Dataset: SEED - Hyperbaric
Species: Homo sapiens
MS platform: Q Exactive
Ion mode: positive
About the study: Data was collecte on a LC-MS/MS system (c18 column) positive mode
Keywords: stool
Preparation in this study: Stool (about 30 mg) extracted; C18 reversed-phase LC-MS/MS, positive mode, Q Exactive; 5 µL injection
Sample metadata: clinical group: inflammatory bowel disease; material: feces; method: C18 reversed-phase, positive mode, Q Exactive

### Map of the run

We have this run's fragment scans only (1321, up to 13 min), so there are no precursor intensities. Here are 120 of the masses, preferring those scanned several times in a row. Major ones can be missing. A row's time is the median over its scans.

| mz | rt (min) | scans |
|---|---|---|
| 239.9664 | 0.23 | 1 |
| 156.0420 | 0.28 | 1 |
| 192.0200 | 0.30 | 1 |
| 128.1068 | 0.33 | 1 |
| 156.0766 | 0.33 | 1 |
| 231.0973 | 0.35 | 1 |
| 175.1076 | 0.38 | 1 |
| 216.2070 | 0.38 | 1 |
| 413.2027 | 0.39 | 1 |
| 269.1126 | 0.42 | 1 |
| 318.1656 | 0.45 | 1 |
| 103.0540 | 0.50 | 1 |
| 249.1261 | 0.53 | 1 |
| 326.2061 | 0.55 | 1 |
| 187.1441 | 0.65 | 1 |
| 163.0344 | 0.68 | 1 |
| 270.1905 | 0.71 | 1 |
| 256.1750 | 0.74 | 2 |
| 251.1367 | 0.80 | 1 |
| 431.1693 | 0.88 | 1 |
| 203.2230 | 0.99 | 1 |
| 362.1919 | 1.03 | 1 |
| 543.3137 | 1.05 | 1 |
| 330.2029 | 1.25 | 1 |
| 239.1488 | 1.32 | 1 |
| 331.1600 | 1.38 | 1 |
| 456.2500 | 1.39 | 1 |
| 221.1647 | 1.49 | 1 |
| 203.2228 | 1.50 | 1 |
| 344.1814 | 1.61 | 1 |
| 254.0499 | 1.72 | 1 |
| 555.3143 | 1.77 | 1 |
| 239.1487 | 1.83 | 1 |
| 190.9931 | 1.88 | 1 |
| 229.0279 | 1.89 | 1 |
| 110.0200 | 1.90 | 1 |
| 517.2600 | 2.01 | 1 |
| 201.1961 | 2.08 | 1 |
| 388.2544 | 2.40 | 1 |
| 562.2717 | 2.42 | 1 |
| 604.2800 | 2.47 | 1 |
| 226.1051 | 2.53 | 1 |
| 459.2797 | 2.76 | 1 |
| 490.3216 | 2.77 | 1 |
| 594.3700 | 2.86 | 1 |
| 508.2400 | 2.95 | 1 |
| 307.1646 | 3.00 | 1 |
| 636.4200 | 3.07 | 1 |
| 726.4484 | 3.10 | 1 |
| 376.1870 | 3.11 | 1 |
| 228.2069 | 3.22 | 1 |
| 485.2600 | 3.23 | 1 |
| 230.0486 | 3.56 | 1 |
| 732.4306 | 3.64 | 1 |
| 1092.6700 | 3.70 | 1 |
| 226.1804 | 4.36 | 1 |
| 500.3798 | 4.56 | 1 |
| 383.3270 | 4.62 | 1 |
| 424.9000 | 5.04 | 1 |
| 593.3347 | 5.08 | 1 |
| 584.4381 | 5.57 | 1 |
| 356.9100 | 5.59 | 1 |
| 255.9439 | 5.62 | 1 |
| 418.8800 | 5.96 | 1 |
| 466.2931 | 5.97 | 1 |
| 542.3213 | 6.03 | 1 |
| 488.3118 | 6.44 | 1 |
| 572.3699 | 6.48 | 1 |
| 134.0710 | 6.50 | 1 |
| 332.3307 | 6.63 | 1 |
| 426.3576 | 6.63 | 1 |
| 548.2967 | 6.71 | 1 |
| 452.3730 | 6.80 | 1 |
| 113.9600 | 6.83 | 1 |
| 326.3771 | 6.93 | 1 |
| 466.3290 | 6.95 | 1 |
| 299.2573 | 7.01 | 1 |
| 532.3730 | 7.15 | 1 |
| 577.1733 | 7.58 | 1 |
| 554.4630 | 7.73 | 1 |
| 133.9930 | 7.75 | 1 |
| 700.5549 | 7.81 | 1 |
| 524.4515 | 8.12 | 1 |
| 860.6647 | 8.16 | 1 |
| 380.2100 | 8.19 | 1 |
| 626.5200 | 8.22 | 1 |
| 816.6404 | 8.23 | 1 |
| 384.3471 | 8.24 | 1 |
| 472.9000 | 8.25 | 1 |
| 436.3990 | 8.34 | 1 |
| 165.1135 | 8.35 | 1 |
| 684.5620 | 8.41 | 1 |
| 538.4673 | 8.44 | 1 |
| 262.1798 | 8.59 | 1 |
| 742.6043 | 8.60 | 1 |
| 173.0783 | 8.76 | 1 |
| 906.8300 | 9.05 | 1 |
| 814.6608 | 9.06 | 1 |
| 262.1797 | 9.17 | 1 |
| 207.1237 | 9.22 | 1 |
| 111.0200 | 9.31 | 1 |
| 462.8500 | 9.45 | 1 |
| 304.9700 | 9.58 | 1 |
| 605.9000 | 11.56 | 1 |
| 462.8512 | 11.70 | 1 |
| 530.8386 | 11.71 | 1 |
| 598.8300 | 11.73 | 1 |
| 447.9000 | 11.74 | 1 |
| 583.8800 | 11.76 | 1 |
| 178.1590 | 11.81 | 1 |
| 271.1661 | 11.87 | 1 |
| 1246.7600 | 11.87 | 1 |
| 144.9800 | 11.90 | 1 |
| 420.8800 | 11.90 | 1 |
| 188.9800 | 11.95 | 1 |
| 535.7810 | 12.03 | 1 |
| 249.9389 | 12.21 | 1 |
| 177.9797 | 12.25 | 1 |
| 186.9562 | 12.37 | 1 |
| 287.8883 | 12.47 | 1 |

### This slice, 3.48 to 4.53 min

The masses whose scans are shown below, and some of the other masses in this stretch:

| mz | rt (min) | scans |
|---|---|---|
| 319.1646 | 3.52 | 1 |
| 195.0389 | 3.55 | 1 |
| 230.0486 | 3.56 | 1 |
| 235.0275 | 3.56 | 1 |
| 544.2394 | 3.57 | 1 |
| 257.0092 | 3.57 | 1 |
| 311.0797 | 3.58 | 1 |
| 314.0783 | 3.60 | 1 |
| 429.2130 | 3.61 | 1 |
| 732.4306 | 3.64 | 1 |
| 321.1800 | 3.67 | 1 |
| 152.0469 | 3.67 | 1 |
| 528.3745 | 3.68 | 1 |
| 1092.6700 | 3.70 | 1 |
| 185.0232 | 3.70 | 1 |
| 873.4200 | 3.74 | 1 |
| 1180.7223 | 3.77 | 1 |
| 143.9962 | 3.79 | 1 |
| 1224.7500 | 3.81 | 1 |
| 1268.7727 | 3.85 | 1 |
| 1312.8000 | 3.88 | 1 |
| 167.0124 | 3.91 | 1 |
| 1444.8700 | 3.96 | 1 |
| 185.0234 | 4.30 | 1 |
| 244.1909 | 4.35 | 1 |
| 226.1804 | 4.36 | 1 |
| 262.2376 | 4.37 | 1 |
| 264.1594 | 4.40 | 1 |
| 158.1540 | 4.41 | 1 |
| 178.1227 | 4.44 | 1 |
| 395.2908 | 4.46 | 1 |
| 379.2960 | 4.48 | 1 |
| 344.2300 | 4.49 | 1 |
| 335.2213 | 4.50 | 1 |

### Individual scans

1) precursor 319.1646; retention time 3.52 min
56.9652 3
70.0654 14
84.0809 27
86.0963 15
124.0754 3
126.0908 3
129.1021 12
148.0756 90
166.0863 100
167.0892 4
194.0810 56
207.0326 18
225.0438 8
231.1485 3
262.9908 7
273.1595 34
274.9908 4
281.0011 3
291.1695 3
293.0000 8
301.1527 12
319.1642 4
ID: Ion C17H23N2O4+, likely [M+H]+ of C17H22N2O4; structure open.
Fragment ions:
319.1642 C17H23N2O4+ (precursor)
273.1595 C16H21N2O2+
194.0810 C10H12NO3+
166.0863 C9H12NO2+
148.0756 C9H10NO+
129.1021 C6H13N2O+
86.0963 C5H12N+
84.0809 C5H10N+
70.0654 C4H8N+

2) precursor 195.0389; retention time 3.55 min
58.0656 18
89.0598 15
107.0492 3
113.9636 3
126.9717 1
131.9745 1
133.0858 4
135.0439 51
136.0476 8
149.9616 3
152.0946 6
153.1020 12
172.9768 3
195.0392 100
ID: No confident formula. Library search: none.

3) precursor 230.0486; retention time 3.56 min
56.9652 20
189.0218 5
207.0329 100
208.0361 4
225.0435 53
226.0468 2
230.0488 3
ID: Likely siloxane background ion.

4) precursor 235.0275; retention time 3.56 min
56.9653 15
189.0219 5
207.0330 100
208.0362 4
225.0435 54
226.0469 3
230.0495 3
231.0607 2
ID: Likely siloxane background ion.

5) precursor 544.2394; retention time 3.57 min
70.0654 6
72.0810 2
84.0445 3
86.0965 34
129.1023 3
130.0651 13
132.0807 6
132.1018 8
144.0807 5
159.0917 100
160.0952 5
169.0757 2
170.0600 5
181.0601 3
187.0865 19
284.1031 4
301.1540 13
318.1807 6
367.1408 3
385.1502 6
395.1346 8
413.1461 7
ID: Ion C26H34N5O8+, likely [M+H]+ of C26H33N5O8; structure open. Class: Polypeptides.
Fragment ions:
413.1461 C20H21N4O6+
395.1346 C20H19N4O5+
385.1502 C19H21N4O5+
318.1807 C17H24N3O3+
301.1540 C17H21N2O3+
187.0865 C11H11N2O+
170.0600 C11H8NO+
159.0917 C10H11N2+
144.0807 C10H10N+
132.1018 C6H14NO2+
132.0807 C9H10N+
130.0651 C9H8N+
86.0965 C5H12N+
70.0654 C4H8N+

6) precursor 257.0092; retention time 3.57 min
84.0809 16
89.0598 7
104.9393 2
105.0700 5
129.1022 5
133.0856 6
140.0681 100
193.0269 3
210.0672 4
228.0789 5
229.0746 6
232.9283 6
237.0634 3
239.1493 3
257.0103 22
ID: No confident formula. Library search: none.

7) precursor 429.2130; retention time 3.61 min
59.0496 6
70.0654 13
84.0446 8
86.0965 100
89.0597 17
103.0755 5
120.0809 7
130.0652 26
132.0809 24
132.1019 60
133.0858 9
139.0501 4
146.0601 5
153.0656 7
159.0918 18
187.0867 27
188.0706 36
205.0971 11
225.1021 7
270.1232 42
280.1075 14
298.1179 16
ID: Ion formula C22H29N4O5+; adduct and structure open. Class: Carboxylic acids and derivatives.
Fragment ions:
298.1179 C16H16N3O3+
280.1075 C16H14N3O2+
270.1232 C15H16N3O2+
225.1021 C14H13N2O+
205.0971 C11H13N2O2+
188.0706 C11H10NO2+
187.0867 C11H11N2O+
159.0918 C10H11N2+
153.0656 C7H9N2O2+
146.0601 C9H8NO+
139.0501 C6H7N2O2+
132.1019 C6H14NO2+
132.0809 C9H10N+
130.0652 C9H8N+
120.0809 C8H10N+
103.0755 C5H11O2+
86.0965 C5H12N+
84.0446 C4H6NO+
70.0654 C4H8N+
59.0496 C3H7O+

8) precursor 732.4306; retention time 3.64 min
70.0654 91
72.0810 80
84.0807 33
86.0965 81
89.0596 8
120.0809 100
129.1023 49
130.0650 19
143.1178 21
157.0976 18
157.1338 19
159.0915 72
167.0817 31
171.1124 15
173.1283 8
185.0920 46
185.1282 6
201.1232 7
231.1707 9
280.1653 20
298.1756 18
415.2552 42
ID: Ion C36H58N7O9+, likely [M+H]+ of C36H57N7O9; structure open. This scan alone may not settle the call.
Fragment ions:
415.2552 C19H35N4O6+
298.1756 C14H24N3O4+
280.1653 C14H22N3O3+
231.1707 C11H23N2O3+
201.1232 C9H17N2O3+
185.1282 C9H17N2O2+
185.0920 C8H13N2O3+
173.1283 C8H17N2O2+
171.1124 C8H15N2O2+
167.0817 C8H11N2O2+
159.0915 C10H11N2+
157.1338 C8H17N2O+
157.0976 C7H13N2O2+
143.1178 C7H15N2O+
130.0650 C9H8N+
129.1023 C6H13N2O+
120.0809 C8H10N+
86.0965 C5H12N+
84.0807 C5H10N+
72.0810 C4H10N+
70.0654 C4H8N+

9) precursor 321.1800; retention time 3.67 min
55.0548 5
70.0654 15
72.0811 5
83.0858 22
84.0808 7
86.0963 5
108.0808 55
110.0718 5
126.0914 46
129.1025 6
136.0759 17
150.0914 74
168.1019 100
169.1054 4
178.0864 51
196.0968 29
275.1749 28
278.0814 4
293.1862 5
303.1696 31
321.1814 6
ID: Ion C17H25N2O4+, likely [M+H]+ of C17H24N2O4; structure open.
Fragment ions:
321.1814 C17H25N2O4+ (precursor)
303.1696 C17H23N2O3+
293.1862 C16H25N2O3+
275.1749 C16H23N2O2+
196.0968 C10H14NO3+
178.0864 C10H12NO2+
168.1019 C9H14NO2+
150.0914 C9H12NO+
136.0759 C8H10NO+
129.1025 C6H13N2O+
126.0914 C7H12NO+
108.0808 C7H10N+
86.0963 C5H12N+
84.0808 C5H10N+
83.0858 C6H11+
72.0811 C4H10N+
70.0654 C4H8N+
55.0548 C4H7+

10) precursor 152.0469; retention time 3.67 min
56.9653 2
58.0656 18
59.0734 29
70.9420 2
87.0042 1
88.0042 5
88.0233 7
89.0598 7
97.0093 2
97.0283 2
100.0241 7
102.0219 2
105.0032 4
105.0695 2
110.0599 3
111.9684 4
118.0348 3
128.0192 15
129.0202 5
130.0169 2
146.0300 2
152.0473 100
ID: By mass alone: 97.0283 C5H5O2+, 89.0598 C4H9O2+, 58.0656 C3H8N+. Possible markers: 89.0598 (polyethylene glycol unit). No confident formula. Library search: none.

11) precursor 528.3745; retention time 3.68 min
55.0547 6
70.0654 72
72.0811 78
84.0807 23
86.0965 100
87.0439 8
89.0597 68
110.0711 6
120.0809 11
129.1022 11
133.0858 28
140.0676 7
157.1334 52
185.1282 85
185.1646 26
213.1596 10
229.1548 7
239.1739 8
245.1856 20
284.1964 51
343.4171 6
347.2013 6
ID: Ion C26H50N5O6+, likely [M+H]+ of C26H49N5O6; structure open. Class: Carboxylic acids and derivatives.
Fragment ions:
284.1964 C14H26N3O3+
245.1856 C12H25N2O3+
229.1548 C11H21N2O3+
213.1596 C11H21N2O2+
185.1646 C10H21N2O+
185.1282 C9H17N2O2+
157.1334 C8H17N2O+
129.1022 C6H13N2O+
120.0809 C8H10N+
110.0711 C5H8N3+
87.0439 C4H7O2+
86.0965 C5H12N+
84.0807 C5H10N+
72.0811 C4H10N+
70.0654 C4H8N+
55.0547 C4H7+

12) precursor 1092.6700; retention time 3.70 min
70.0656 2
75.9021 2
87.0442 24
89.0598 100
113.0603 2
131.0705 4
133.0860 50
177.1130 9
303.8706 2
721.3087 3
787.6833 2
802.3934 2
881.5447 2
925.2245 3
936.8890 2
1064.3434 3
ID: [M+NH4]+ of C48H98O25; best candidate, uncertain: OCCOCCOCCOCCOCCOCCOCCOCCOCCOCCOCCOCCOCCOCCOCCOCCOCCOCCOCCOCCOCCOCCOCCOCCO.
Fragment ions:
177.1130 C8H17O4+
133.0860 C6H13O3+
89.0598 C4H9O2+
87.0442 C4H7O2+
Structure candidates for C48H98O25 [M+NH4]+, most likely first:
OCCOCCOCCOCCOCCOCCOCCOCCOCCOCCOCCOCCOCCOCCOCCOCCOCCOCCOCCOCCOCCOCCOCCOCCO: 70%
something else: 30%

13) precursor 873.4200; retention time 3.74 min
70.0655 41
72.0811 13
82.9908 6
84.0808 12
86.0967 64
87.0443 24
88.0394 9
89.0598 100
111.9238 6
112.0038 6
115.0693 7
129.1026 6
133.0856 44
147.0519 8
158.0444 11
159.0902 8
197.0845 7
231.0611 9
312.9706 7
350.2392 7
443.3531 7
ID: By mass alone: 133.0856 C6H13O3+, 129.1026 C6H13N2O+, 89.0598 C4H9O2+, 88.0394 C3H6NO2+, 87.0443 C4H7O2+, 86.0967 C5H12N+, 84.0808 C5H10N+, 72.0811 C4H10N+, 70.0655 C4H8N+. Possible markers: 133.0856 (polyethylene glycol unit), 89.0598 (polyethylene glycol unit), 86.0967 (leucine or isoleucine immonium). No confident formula. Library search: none.

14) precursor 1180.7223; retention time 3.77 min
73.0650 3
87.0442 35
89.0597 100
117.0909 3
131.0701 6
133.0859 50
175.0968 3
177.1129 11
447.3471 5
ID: [M+NH4]+ of C52H106O27; best candidate, uncertain: OCCOCCOCCOCCOCCOCCOCCOCCOCCOCCOCCOCCOCCOCCOCCOCCOCCOCCOCCOCCOCCOCCOCCOCCOCCOCCO.
Fragment ions:
447.3471 C28H47O4+
177.1129 C8H17O4+
133.0859 C6H13O3+
131.0701 C6H11O3+
89.0597 C4H9O2+
87.0442 C4H7O2+
Structure candidates for C52H106O27 [M+NH4]+, most likely first:
OCCOCCOCCOCCOCCOCCOCCOCCOCCOCCOCCOCCOCCOCCOCCOCCOCCOCCOCCOCCOCCOCCOCCOCCOCCOCCO: 56%
something else: 44%

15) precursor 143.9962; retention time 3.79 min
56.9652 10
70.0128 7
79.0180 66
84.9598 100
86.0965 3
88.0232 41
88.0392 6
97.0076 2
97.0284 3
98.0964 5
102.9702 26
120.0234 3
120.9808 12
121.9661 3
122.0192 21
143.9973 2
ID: By mass alone: 79.0180 C5H3O+. No confident formula. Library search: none.

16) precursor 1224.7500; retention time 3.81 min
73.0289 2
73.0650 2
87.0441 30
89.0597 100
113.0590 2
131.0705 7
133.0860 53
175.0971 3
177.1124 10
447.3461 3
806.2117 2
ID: Ion C54H114NO28+, likely [M+NH4]+ of C54H110O28; structure open.
Fragment ions:
177.1124 C8H17O4+
133.0860 C6H13O3+
131.0705 C6H11O3+
89.0597 C4H9O2+
87.0441 C4H7O2+
Structure candidates for C54H110O28 [M+NH4]+, most likely first:
heptacosaethylene glycol, OCCOCCOCCOCCOCCOCCOCCOCCOCCOCCOCCOCCOCCOCCOCCOCCOCCOCCOCCOCCOCCOCCOCCOCCOCCOCCOCCO: 43%
something else: 57%

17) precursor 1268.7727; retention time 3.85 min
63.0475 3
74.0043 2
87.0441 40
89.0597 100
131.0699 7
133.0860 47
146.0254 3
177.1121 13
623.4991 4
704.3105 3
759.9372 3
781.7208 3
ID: Ion C56H118NO29+, likely [M+NH4]+ of C56H114O29; structure open.
Fragment ions:
177.1121 C8H17O4+
133.0860 C6H13O3+
131.0699 C6H11O3+
89.0597 C4H9O2+
87.0441 C4H7O2+
Structure candidates for C56H114O29 [M+NH4]+, most likely first:
OCCOCCOCCOCCOCCOCCOCCOCCOCCOCCOCCOCCOCCOCCOCCOCCOCCOCCOCCOCCOCCOCCOCCOCCOCCOCCOCCOCCO: 51%
something else: 49%

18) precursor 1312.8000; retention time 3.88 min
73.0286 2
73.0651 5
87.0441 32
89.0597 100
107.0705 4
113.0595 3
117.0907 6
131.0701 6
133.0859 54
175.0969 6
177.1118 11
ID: [M+NH4]+ of C58H118O30; best candidate, uncertain: OCCOCCOCCOCCOCCOCCOCCOCCOCCOCCOCCOCCOCCOCCOCCOCCOCCOCCOCCOCCOCCOCCOCCOCCOCCOCCOCCOCCOCCO.
Fragment ions:
177.1118 C8H17O4+
175.0969 C8H15O4+
133.0859 C6H13O3+
131.0701 C6H11O3+
117.0907 C6H13O2+
89.0597 C4H9O2+
87.0441 C4H7O2+
73.0651 C4H9O+
Structure candidates for C58H118O30 [M+NH4]+, most likely first:
OCCOCCOCCOCCOCCOCCOCCOCCOCCOCCOCCOCCOCCOCCOCCOCCOCCOCCOCCOCCOCCOCCOCCOCCOCCOCCOCCOCCOCCO: 53%
something else: 47%

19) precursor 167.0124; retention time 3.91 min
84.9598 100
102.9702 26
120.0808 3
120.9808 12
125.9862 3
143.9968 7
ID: Likely inorganic or metal-containing ion.

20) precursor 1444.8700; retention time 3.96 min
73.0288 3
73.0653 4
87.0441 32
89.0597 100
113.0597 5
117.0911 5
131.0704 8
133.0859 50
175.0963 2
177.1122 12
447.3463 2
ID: By mass alone: 133.0859 C6H13O3+, 131.0704 C6H11O3+, 117.0911 C6H13O2+, 113.0597 C6H9O2+, 89.0597 C4H9O2+, 87.0441 C4H7O2+. Possible markers: 133.0859 (polyethylene glycol unit), 89.0597 (polyethylene glycol unit). No confident formula. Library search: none.

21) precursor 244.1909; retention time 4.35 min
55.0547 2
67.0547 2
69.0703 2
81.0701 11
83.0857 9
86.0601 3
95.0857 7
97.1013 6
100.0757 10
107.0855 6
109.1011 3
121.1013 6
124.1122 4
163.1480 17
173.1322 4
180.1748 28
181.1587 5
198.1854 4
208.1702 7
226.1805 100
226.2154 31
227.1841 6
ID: Ion C13H26NO3+, likely [M+H]+ of C13H25NO3; structure open. Class: Fatty Acyls.
Fragment ions:
226.1805 C13H24NO2+
208.1702 C13H22NO+
198.1854 C12H24NO+
181.1587 C12H21O+
180.1748 C12H22N+
173.1322 C13H17+
163.1480 C12H19+
124.1122 C8H14N+
121.1013 C9H13+
107.0855 C8H11+
100.0757 C5H10NO+
97.1013 C7H13+
95.0857 C7H11+
83.0857 C6H11+
81.0701 C6H9+
Structure candidates for C13H25NO3 [M+H]+, most likely first:
13-amino-13-oxotridecanoic acid, NC(=O)CCCCCCCCCCCC(=O)O (in silico): 21%
something else: 79%

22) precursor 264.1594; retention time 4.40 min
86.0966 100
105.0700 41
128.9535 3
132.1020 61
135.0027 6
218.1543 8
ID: Ion C15H22NO3+, likely [M+H]+ of C15H21NO3; structure open.
Fragment ions:
218.1543 C14H20NO+
132.1020 C6H14NO2+
105.0700 C8H9+
86.0966 C5H12N+

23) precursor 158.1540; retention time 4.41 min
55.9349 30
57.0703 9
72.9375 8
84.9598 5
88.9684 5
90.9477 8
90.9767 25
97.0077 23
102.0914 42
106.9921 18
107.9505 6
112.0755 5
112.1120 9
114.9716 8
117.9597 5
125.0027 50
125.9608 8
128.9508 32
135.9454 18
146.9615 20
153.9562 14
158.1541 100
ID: Ion C9H20NO+, likely [M+H]+ of C9H19NO; structure open. Much of the strong signal is not assigned to this ion.

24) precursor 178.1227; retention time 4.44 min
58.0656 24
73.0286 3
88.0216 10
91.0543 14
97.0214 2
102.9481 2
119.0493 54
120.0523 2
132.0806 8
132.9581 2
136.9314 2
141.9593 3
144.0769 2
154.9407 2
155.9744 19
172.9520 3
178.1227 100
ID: Ion formula C11H16NO+; adduct and structure open.
Fragment ions:
178.1227 C11H16NO+ (precursor)
132.0806 C9H10N+
119.0493 C8H7O+
91.0543 C7H7+
58.0656 C3H8N+
Structure candidates for C11H16NO [M]+, most likely first:
trimethyl(phenacyl)azanium, C[N+](C)(C)CC(=O)c1ccccc1: 23%
(3-formylphenyl)methyl-trimethylazanium, C[N+](C)(C)Cc1cccc(C=O)c1: 18%
(2-formylphenyl)methyl-trimethylazanium, C[N+](C)(C)Cc1ccccc1C=O: 17%
(4-formylphenyl)methyl-trimethylazanium, C[N+](C)(C)Cc1ccc(C=O)cc1: 4%
something else: 38%

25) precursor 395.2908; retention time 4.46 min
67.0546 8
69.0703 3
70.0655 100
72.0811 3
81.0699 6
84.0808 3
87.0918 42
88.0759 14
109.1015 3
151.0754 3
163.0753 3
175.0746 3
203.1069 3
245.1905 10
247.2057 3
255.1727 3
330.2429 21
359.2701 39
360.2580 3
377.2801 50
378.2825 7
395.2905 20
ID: Ion C22H39N2O4+, likely [M+H]+ of C22H38N2O4; structure open.
Fragment ions:
395.2905 C22H39N2O4+ (precursor)
377.2801 C22H37N2O3+
359.2701 C22H35N2O2+
330.2429 C21H32NO2+
245.1905 C17H25O+
88.0759 C4H10NO+
87.0918 C4H11N2+
81.0699 C6H9+
70.0655 C4H8N+
67.0546 C5H7+

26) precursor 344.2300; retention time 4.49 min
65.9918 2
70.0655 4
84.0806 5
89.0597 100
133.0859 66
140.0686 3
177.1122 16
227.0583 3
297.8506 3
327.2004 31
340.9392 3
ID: By mass alone: 133.0859 C6H13O3+, 89.0597 C4H9O2+. Possible markers: 133.0859 (polyethylene glycol unit), 89.0597 (polyethylene glycol unit). No confident formula. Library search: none.

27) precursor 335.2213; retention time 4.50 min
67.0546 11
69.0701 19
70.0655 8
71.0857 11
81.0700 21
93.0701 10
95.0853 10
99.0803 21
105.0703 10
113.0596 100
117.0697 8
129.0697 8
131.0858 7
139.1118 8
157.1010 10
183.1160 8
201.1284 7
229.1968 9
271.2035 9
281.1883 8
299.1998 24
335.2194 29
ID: Ion formula C20H31O4+; adduct and structure open.
Fragment ions:
335.2194 C20H31O4+ (precursor)
299.1998 C20H27O2+
201.1284 C14H17O+
183.1160 C14H15+
157.1010 C12H13+
139.1118 C9H15O+
131.0858 C10H11+
129.0697 C10H9+
117.0697 C9H9+
113.0596 C6H9O2+
105.0703 C8H9+
99.0803 C6H11O+
95.0853 C7H11+
93.0701 C7H9+
81.0700 C6H9+
71.0857 C5H11+
69.0701 C5H9+
67.0546 C5H7+

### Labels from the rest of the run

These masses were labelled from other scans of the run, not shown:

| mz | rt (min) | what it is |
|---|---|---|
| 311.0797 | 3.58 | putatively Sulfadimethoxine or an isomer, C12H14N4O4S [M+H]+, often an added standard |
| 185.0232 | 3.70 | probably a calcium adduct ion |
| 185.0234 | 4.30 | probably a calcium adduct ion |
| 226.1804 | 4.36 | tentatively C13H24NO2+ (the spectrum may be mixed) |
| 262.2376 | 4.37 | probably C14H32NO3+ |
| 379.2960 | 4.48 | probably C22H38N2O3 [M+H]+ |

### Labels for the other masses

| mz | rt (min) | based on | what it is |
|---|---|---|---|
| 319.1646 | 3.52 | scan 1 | probably C17H22N2O4 [M+H]+ |
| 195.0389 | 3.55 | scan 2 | no label |
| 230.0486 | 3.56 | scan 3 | probably a siloxane background ion |
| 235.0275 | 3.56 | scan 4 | probably a siloxane background ion |
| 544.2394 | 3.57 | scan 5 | probably C26H33N5O8 [M+H]+ |
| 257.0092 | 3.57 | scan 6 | no label |
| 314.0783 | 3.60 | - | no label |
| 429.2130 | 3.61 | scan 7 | C22H29N4O5+ |
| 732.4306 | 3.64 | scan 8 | probably C36H57N7O9 [M+H]+ |
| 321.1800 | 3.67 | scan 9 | probably C17H24N2O4 [M+H]+ |
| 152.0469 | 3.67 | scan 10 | no label |
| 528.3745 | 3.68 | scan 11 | probably C26H49N5O6 [M+H]+ |
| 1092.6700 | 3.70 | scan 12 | tentatively OCCOCCOCCOCCOCCOCCOCCOCCOCCOCCOCCOCCOCCOCCOCCOCCOCCOCCOCCOCCOCCOCCOCCOCCO, C48H98O25 [M+NH4]+, usually a lab contaminant |
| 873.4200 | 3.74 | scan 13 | no label |
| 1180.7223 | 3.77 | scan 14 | tentatively OCCOCCOCCOCCOCCOCCOCCOCCOCCOCCOCCOCCOCCOCCOCCOCCOCCOCCOCCOCCOCCOCCOCCOCCOCCOCCO, C52H106O27 [M+NH4]+, usually a lab contaminant |
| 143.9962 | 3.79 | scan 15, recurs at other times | no label (perhaps background, or a peak's tail) |
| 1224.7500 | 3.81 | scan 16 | probably C54H110O28 [M+NH4]+ |
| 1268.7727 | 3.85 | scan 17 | probably C56H114O29 [M+NH4]+ |
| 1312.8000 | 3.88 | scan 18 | tentatively OCCOCCOCCOCCOCCOCCOCCOCCOCCOCCOCCOCCOCCOCCOCCOCCOCCOCCOCCOCCOCCOCCOCCOCCOCCOCCOCCOCCOCCO, C58H118O30 [M+NH4]+, usually a lab contaminant |
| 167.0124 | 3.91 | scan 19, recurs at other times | probably an inorganic or metal-containing ion (perhaps background, or a peak's tail) |
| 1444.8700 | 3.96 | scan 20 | no label |
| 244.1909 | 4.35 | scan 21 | probably C13H25NO3 [M+H]+ |
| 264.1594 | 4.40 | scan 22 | probably C15H21NO3 [M+H]+ |
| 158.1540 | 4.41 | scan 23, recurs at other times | probably C9H19NO [M+H]+ (the spectrum may be mixed) (perhaps background, or a peak's tail) |
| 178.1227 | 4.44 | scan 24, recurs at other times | C11H16NO+ (perhaps background, or a peak's tail) |
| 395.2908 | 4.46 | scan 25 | probably C22H38N2O4 [M+H]+ |
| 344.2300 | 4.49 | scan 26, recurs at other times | no label (perhaps background, or a peak's tail) |
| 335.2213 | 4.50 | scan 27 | C20H31O4+ |